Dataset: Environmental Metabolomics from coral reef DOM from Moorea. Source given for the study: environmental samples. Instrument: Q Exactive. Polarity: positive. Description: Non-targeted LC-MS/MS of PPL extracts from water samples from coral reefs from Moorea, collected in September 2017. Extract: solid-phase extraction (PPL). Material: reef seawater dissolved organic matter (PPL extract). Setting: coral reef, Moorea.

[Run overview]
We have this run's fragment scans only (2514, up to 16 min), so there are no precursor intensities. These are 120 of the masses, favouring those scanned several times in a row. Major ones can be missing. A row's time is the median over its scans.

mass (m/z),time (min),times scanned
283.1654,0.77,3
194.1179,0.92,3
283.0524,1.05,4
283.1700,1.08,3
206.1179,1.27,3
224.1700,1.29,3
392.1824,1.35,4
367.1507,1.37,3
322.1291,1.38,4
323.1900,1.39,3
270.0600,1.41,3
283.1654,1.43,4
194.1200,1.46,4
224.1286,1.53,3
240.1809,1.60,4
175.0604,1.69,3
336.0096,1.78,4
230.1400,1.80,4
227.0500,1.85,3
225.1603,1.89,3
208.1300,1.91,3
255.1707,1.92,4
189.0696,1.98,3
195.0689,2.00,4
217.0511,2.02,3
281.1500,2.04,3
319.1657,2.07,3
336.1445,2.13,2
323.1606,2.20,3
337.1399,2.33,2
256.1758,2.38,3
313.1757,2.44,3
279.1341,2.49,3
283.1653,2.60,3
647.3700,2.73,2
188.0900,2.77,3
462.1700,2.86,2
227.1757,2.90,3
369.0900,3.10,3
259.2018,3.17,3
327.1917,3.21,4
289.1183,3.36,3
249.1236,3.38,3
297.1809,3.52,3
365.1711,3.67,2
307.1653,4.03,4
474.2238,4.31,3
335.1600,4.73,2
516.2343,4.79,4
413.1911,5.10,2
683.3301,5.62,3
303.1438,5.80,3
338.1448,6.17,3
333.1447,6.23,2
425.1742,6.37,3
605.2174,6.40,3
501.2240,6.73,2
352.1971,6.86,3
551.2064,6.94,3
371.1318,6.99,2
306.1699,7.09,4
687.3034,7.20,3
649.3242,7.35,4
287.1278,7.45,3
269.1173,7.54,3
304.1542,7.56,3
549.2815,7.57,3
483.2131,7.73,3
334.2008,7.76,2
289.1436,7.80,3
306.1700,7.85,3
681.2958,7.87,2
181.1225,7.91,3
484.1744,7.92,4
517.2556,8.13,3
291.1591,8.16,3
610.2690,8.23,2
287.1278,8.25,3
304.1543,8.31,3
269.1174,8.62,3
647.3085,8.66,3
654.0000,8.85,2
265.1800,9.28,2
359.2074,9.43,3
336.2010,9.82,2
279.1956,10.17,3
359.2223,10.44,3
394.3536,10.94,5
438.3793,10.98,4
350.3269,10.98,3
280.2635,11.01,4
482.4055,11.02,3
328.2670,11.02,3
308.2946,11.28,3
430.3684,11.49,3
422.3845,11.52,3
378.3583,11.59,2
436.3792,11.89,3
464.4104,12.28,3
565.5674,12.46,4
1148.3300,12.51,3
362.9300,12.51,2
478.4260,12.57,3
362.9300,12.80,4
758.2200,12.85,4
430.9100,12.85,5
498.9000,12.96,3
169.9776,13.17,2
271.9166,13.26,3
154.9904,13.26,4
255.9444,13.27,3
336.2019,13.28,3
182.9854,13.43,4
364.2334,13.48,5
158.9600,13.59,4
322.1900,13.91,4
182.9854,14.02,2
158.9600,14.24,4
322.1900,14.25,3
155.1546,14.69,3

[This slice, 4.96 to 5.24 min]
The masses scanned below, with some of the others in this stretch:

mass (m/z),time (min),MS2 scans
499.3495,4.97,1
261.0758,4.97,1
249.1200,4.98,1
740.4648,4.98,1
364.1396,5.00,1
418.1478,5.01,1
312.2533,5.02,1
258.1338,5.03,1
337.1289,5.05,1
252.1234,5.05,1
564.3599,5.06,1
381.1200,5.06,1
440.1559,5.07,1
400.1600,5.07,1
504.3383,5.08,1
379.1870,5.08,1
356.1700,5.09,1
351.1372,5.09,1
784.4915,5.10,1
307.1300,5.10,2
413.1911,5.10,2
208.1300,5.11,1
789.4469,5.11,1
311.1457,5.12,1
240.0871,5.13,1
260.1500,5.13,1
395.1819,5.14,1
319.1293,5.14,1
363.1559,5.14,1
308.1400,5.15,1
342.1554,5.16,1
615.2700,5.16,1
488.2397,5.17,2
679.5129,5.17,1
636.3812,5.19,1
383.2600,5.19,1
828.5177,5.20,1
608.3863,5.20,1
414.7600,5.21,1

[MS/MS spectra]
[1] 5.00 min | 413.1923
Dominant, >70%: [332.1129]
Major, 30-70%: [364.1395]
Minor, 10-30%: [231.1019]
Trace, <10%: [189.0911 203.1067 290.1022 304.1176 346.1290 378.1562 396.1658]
The ion is C19H29N2O8+.
Fragment ions:
189.0911 C12H13O2+
231.1019 C14H15O3+ loss of C5H14N2O5
304.1176 C16H18NO5+
332.1129 C17H18NO6+
364.1395 C18H22NO7+
396.1658 C19H26NO8+ loss of NH3

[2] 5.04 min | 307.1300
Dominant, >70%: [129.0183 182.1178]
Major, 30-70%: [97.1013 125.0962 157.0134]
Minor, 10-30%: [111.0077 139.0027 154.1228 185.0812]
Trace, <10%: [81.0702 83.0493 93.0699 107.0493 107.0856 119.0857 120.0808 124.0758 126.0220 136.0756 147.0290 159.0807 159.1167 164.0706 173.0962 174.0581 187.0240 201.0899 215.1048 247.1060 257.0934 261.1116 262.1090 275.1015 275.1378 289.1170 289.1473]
Candidate ion formulas, none certain: C15H19N2O5+ 0.75. If right, neutral C15H18N2O5, [M+H]+. Under C15H19N2O5+: peaks explained: 257.0934 C14H13N2O3+, 185.0812 C9H13O4+, 182.1178 C10H16NO2+, 157.0134 C6H5O5+, 154.1228 C9H16NO+, 147.0290 C5H7O5+, 129.0183 C5H5O4+, 125.0962 C8H13O+, 120.0808 C8H10N+, 111.0077 C5H3O3+, 107.0856 C8H11+, 107.0493 C7H7O+, 97.1013 C7H13+.

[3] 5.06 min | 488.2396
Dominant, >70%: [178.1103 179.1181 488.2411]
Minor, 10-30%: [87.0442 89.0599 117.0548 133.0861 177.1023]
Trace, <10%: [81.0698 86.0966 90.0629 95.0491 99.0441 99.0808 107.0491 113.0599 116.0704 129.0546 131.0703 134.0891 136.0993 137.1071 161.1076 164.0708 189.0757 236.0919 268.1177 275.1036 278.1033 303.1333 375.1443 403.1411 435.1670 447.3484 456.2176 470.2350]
The ion is C25H34N3O7+. Another ion of the same compound would help confirm this.
Fragment ions:
86.0966 C5H12N+
87.0442 C4H7O2+
117.0548 C5H9O3+
161.1076 C10H13N2+
177.1023 C10H13N2O+
178.1103 C10H14N2O+•
179.1181 C10H15N2O+
236.0919 C12H14NO4+
488.2411 C25H34N3O7+ (precursor)

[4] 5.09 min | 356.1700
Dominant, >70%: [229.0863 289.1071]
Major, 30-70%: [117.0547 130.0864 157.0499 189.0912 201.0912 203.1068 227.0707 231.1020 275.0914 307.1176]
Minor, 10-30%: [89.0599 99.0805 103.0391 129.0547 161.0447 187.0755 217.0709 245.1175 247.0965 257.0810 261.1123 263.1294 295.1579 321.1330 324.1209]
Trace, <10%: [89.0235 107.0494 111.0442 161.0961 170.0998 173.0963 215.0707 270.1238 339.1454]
Ion formula probably C17H26NO7+.
Fragment ions:
89.0235 C3H5O3+
89.0599 C4H9O2+
99.0805 C6H11O+
103.0391 C4H7O3+
107.0494 C7H7O+
111.0442 C6H7O2+
117.0547 C5H9O3+
129.0547 C6H9O3+
157.0499 C7H9O4+ loss of C10H17NO3
161.0447 C6H9O5+ loss of C11H17NO2
161.0961 C11H13O+ loss of C6H13NO6
173.0963 C12H13O+ loss of C5H13NO6
187.0755 C12H11O2+
189.0912 C12H13O2+ loss of C5H13NO5
203.1068 C13H15O2+ loss of C4H11NO5
217.0709 C9H13O6+ loss of C8H13NO
227.0707 C14H11O3+
229.0863 C14H13O3+
231.1020 C14H15O3+
245.1175 C15H17O3+
247.0965 C14H15O4+
257.0810 C15H13O4+
261.1123 C15H17O4+
275.0914 C15H15O5+
289.1071 C16H17O5+
307.1176 C16H19O6+
321.1330 C17H21O6+ loss of H2O + NH3
324.1209 C16H20O7+•
339.1454 C17H23O7+ loss of NH3

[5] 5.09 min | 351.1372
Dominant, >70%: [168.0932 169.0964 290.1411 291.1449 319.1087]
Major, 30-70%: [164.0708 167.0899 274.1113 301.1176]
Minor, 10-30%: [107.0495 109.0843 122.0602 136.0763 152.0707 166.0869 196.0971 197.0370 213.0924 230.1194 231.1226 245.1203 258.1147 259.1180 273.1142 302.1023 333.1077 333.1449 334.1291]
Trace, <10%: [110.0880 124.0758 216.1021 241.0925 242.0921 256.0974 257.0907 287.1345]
Low-mass fragments fit 166.0869 C9H12NO2+, 152.0707 C8H10NO2+, 136.0763 C8H10NO+, 124.0758 C7H10NO+, 122.0602 C7H8NO+, 107.0495 C7H7O+. Commonly read as 136.0763 (tyrosine immonium), though other structures fit.

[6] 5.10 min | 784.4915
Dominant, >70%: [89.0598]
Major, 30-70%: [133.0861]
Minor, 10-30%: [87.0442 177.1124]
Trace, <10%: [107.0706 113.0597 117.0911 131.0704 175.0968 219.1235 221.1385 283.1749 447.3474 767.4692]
[M+NH4]+ of C34H70O18, probably HO-PEG17-OH, OCCOCCOCCOCCOCCOCCOCCOCCOCCOCCOCCOCCOCCOCCOCCOCCOCCO. Likely class: Organooxygen compounds.
Candidates for C34H70O18 [M+NH4]+, with the chance of each:
HO-PEG17-OH, OCCOCCOCCOCCOCCOCCOCCOCCOCCOCCOCCOCCOCCOCCOCCOCCOCCO, p=87%
not listed, p=13%
Fragment ions:
87.0442 C4H7O2+
89.0598 C4H9O2+
131.0704 C6H11O3+
133.0861 C6H13O3+
175.0968 C8H15O4+
177.1124 C8H17O4+

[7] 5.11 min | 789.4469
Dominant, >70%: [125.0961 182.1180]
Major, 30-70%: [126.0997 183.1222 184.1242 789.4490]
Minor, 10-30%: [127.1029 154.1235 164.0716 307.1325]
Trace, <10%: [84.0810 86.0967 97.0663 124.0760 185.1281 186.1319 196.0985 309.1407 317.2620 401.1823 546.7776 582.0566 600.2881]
Elutes with scan 6, and together they fit one molecule, C34H70O18, as [M+NH4]+ there and [M+Na]+ here. That would make the ion C34H70NaO18+.

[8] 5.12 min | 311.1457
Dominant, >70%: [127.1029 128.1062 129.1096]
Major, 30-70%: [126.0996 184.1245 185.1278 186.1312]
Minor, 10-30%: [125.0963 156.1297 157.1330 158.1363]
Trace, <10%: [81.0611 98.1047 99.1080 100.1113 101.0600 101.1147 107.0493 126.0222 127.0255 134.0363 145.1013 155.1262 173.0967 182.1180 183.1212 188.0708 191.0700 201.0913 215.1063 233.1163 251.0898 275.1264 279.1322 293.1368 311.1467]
Ion formula probably C14H24NaO6+. This scan alone may not settle the call. Much of the strong signal is not assigned to this ion.

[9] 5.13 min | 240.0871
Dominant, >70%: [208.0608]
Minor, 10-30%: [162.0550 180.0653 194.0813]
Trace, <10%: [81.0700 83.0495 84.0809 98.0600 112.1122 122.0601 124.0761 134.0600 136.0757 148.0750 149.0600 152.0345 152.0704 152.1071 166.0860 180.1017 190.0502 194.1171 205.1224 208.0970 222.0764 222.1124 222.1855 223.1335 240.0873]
C11H14NO5+; most likely C11H13NO5 as [M+H]+. No structure assigned.
Fragment ions:
152.1071 C9H14NO+ loss of C2O4
162.0550 C9H8NO2+ loss of C2H6O3
180.0653 C9H10NO3+ loss of C2H4O2
190.0502 C10H8NO3+
194.0813 C10H12NO3+ loss of CH2O2
208.0608 C10H10NO4+ loss of CH4O
240.0873 C11H14NO5+ (precursor)

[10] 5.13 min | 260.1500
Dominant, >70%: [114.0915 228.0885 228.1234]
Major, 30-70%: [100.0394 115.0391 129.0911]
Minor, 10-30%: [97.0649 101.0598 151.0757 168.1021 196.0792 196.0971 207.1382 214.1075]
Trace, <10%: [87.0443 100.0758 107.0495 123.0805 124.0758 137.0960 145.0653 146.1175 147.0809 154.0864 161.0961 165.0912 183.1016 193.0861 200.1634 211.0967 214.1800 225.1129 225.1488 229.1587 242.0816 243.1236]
C12H22NO5+; most likely C12H21NO5 as [M+H]+. No structure assigned. Likely class: Fatty Acyls.
Fragment ions:
87.0443 C4H7O2+ loss of C8H15NO3
97.0649 C6H9O+ loss of C6H13NO4
100.0394 C4H6NO2+ loss of C8H16O3
100.0758 C5H10NO+ loss of C7H12O4
101.0598 C5H9O2+ loss of C7H13NO3
107.0495 C7H7O+
114.0915 C6H12NO+ loss of C6H10O4
115.0391 C5H7O3+ loss of C7H15NO2
123.0805 C8H11O+ loss of C4H11NO4
124.0758 C7H10NO+ loss of C5H12O4
129.0911 C7H13O2+ loss of C5H9NO3
137.0960 C9H13O+ loss of C3H9NO4
145.0653 C10H9O+
146.1175 C7H16NO2+ loss of C5H6O3
147.0809 C10H11O+
151.0757 C9H11O2+
154.0864 C8H12NO2+ loss of C4H10O3
161.0961 C11H13O+
165.0912 C10H13O2+
168.1021 C9H14NO2+ loss of C3H8O3
193.0861 C11H13O3+
196.0971 C10H14NO3+
211.0967 C11H15O4+
214.1075 C10H16NO4+ loss of C2H6O
225.1129 C12H17O4+ loss of H2O + NH3
228.1234 C11H18NO4+ loss of CH4O
243.1236 C12H19O5+ loss of NH3

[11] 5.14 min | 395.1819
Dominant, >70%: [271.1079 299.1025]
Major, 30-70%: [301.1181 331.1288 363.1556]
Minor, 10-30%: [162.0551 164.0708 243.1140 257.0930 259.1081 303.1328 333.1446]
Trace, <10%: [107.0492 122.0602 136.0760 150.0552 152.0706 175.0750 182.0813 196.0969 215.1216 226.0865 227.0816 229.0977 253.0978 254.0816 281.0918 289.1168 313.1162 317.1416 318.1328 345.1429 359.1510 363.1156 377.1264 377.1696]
The ion is C19H27N2O7+. Another ion of the same compound would help confirm this.
Fragment ions:
150.0552 C8H8NO2+
152.0706 C8H10NO2+
162.0551 C9H8NO2+
164.0708 C9H10NO2+
196.0969 C10H14NO3+ loss of C9H13NO4
229.0977 C13H13N2O2+ loss of C6H14O5
243.1140 C14H15N2O2+ loss of C5H12O5
259.1081 C14H15N2O3+ loss of C5H12O4
281.0918 C16H13N2O3+
299.1025 C16H15N2O4+
301.1181 C16H17N2O4+
303.1328 C13H21NO7+•
331.1288 C17H19N2O5+
333.1446 C17H21N2O5+ loss of C2H6O2
363.1556 C18H23N2O6+ loss of CH4O

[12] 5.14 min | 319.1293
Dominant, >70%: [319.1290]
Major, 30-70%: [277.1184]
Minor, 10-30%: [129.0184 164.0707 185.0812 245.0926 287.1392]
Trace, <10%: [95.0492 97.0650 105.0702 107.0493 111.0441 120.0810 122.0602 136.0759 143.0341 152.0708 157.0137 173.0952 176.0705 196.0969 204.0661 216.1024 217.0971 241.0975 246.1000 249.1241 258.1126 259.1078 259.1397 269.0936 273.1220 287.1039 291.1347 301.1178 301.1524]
C16H19N2O5+; most likely C16H18N2O5 as [M+H]+. No structure assigned.
Fragment ions:
95.0492 C6H7O+
97.0650 C6H9O+
105.0702 C8H9+
107.0493 C7H7O+
111.0441 C6H7O2+
120.0810 C8H10N+ loss of C8H9NO5
122.0602 C7H8NO+ loss of C9H11NO4
129.0184 C5H5O4+ loss of C11H14N2O
136.0759 C8H10NO+ loss of C8H9NO4
143.0341 C6H7O4+ loss of C10H12N2O
152.0708 C8H10NO2+ loss of C8H9NO3
157.0137 C6H5O5+ loss of C10H14N2
164.0707 C9H10NO2+ loss of C7H9NO3
176.0705 C10H10NO2+ loss of C6H9NO3
185.0812 C9H13O4+ loss of C7H6N2O
196.0969 C10H14NO3+ loss of C6H5NO2
204.0661 C11H10NO3+ loss of C5H9NO2
216.1024 C13H14NO2+ loss of C3H5NO3
217.0971 C12H13N2O2+ loss of C4H6O3
241.0975 C14H13N2O2+ loss of C2H6O3
245.0926 C13H13N2O3+ loss of C3H6O2
249.1241 C13H17N2O3+ loss of C3H2O2
258.1126 C15H16NO3+ loss of CH3NO2
259.1078 C14H15N2O3+ loss of C2H4O2
269.0936 C15H13N2O3+
277.1184 C14H17N2O4+ loss of C2H2O
287.1039 C15H15N2O4+ loss of CH4O
291.1347 C15H19N2O4+ loss of CO
301.1178 C16H17N2O4+ loss of H2O
319.1290 C16H19N2O5+ (precursor)

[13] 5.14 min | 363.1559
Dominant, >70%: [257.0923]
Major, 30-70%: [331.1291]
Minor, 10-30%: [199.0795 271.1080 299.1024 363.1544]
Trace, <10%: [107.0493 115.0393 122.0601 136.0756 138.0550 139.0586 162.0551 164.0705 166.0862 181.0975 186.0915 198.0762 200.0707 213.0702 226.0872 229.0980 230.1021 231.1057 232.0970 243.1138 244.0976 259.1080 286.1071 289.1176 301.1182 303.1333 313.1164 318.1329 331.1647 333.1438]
C18H23N2O6+; most likely C18H22N2O6 as [M+H]+. No structure assigned.
Fragment ions:
186.0915 C12H12NO+ loss of C6H11NO5
198.0762 C9H12NO4+ loss of C9H11NO2
200.0707 C12H10NO2+ loss of C6H13NO4
229.0980 C13H13N2O2+ loss of C5H10O4
230.1021 C10H16NO5+ loss of C8H7NO
232.0970 C13H14NO3+ loss of C5H9NO3
243.1138 C14H15N2O2+ loss of C4H8O4
257.0923 C14H13N2O3+ loss of C4H10O3
271.1080 C15H15N2O3+ loss of C3H8O3
286.1071 C16H16NO4+ loss of C2H7NO2
299.1024 C16H15N2O4+
301.1182 C16H17N2O4+ loss of C2H6O2
303.1333 C16H19N2O4+ loss of C2H4O2
331.1291 C17H19N2O5+ loss of CH4O
363.1544 C18H23N2O6+ (precursor)

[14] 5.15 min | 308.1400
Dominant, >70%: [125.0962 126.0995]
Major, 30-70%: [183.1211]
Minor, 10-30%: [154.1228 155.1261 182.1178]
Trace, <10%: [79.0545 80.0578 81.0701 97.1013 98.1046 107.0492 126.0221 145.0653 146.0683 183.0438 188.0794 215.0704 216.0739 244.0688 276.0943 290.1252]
Low-mass fragments fit 154.1228 C9H16NO+, 125.0962 C8H13O+.

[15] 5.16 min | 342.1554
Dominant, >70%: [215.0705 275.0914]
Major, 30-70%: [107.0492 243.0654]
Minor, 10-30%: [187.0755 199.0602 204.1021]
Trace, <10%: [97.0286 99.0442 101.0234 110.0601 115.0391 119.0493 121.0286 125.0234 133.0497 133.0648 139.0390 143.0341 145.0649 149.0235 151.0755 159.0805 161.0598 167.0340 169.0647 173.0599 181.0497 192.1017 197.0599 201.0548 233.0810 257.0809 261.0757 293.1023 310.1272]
C16H24NO7+; most likely C16H20O7 as [M+NH4]+. No structure assigned.
Fragment ions:
107.0492 C7H7O+
125.0234 C6H5O3+
139.0390 C7H7O3+
145.0649 C10H9O+ loss of C6H15NO6
149.0235 C8H5O3+ loss of C8H19NO4
169.0647 C12H9O+
181.0497 C9H9O4+ loss of C7H15NO3
187.0755 C12H11O2+
197.0599 C13H9O2+
199.0602 C9H11O5+ loss of C7H13NO2
204.1021 C12H14NO2+ loss of C4H10O5
215.0705 C13H11O3+
233.0810 C13H13O4+
243.0654 C14H11O4+
257.0809 C15H13O4+
275.0914 C15H15O5+

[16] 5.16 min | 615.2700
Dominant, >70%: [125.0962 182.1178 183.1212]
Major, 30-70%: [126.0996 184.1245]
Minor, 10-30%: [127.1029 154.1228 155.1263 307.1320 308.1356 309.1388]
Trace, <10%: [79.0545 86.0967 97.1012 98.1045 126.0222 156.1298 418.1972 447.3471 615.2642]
Low-mass fragments fit 154.1228 C9H16NO+, 125.0962 C8H13O+.

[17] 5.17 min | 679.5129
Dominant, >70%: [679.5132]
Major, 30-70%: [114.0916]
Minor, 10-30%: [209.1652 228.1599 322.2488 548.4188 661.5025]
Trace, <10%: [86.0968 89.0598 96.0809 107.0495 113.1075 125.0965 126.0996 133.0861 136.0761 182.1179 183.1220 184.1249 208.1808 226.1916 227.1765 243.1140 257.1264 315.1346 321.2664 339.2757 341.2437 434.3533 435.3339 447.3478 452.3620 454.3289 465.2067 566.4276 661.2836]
Ion formula probably C36H67N6O6+. This scan alone may not settle the call.
Fragment ions:
86.0968 C5H12N+
96.0809 C6H10N+
107.0495 C7H7O+
113.1075 C6H13N2+
114.0916 C6H12NO+
125.0965 C8H13O+
182.1179 C10H16NO2+
209.1652 C12H21N2O+
226.1916 C12H24N3O+
227.1765 C12H23N2O2+
228.1599 C12H22NO3+
322.2488 C18H32N3O2+
339.2757 C18H35N4O2+
341.2437 C18H33N2O4+
435.3339 C24H43N4O3+
454.3289 C24H44N3O5+
548.4188 C30H54N5O4+ loss of C6H13NO2
566.4276 C30H56N5O5+ loss of C6H11NO
661.5025 C36H65N6O5+ loss of H2O
679.5132 C36H67N6O6+ (precursor)

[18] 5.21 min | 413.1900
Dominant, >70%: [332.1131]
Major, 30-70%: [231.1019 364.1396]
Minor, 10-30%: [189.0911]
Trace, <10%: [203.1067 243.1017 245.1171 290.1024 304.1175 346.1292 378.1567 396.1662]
C19H29N2O8+; most likely C19H25NO8 as [M+NH4]+. No structure assigned.
Fragment ions:
189.0911 C12H13O2+
231.1019 C14H15O3+ loss of C5H14N2O5
304.1175 C16H18NO5+
332.1131 C17H18NO6+
364.1396 C18H22NO7+
396.1662 C19H26NO8+ loss of NH3

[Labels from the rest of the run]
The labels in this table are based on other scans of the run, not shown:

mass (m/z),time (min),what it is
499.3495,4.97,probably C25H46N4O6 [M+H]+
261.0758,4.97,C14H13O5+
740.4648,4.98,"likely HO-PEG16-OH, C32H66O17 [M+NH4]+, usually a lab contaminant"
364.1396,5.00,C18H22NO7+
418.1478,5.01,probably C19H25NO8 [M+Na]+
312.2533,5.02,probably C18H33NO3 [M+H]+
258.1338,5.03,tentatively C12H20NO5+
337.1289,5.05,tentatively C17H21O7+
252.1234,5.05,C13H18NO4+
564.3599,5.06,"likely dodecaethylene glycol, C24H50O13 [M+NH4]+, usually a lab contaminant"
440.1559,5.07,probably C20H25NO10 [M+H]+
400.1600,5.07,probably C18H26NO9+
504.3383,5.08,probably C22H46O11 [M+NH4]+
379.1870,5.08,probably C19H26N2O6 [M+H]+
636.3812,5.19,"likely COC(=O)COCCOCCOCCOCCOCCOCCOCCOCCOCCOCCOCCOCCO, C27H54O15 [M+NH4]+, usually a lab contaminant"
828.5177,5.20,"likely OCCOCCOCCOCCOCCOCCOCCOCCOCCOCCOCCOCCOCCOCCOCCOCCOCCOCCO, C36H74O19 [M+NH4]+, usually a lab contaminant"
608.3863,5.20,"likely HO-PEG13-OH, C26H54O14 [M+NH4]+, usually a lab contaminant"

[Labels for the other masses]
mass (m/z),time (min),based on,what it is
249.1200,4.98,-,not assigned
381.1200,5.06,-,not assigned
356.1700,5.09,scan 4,tentatively C17H26NO7+
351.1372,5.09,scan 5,not assigned
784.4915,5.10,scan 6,"likely HO-PEG17-OH, C34H70O18 [M+NH4]+, usually a lab contaminant"
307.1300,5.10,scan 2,not assigned
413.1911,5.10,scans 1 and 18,probably C19H25NO8 [M+NH4]+
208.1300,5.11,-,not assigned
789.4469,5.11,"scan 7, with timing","probably [M+Na]+ of the molecule that gives 784.4915 (likely HO-PEG17-OH), usually a lab contaminant"
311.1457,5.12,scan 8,tentatively C14H24NaO6+ (the spectrum may be mixed)
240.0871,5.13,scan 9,probably C11H13NO5 [M+H]+
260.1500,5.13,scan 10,probably C12H21NO5 [M+H]+
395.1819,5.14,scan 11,probably C19H27N2O7+
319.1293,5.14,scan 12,probably C16H18N2O5 [M+H]+
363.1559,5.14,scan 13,probably C18H22N2O6 [M+H]+
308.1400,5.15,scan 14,not assigned
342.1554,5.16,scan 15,probably C16H20O7 [M+NH4]+
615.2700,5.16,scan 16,not assigned
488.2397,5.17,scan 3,probably C25H34N3O7+
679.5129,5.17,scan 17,tentatively C36H67N6O6+
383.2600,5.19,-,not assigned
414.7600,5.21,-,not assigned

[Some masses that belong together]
- At 5.10 min, 2 masses probably come from one molecule, likely HO-PEG17-OH (C34H70O18), usually a lab contaminant: 784.4915 [M+NH4]+ and 789.4469 [M+Na]+.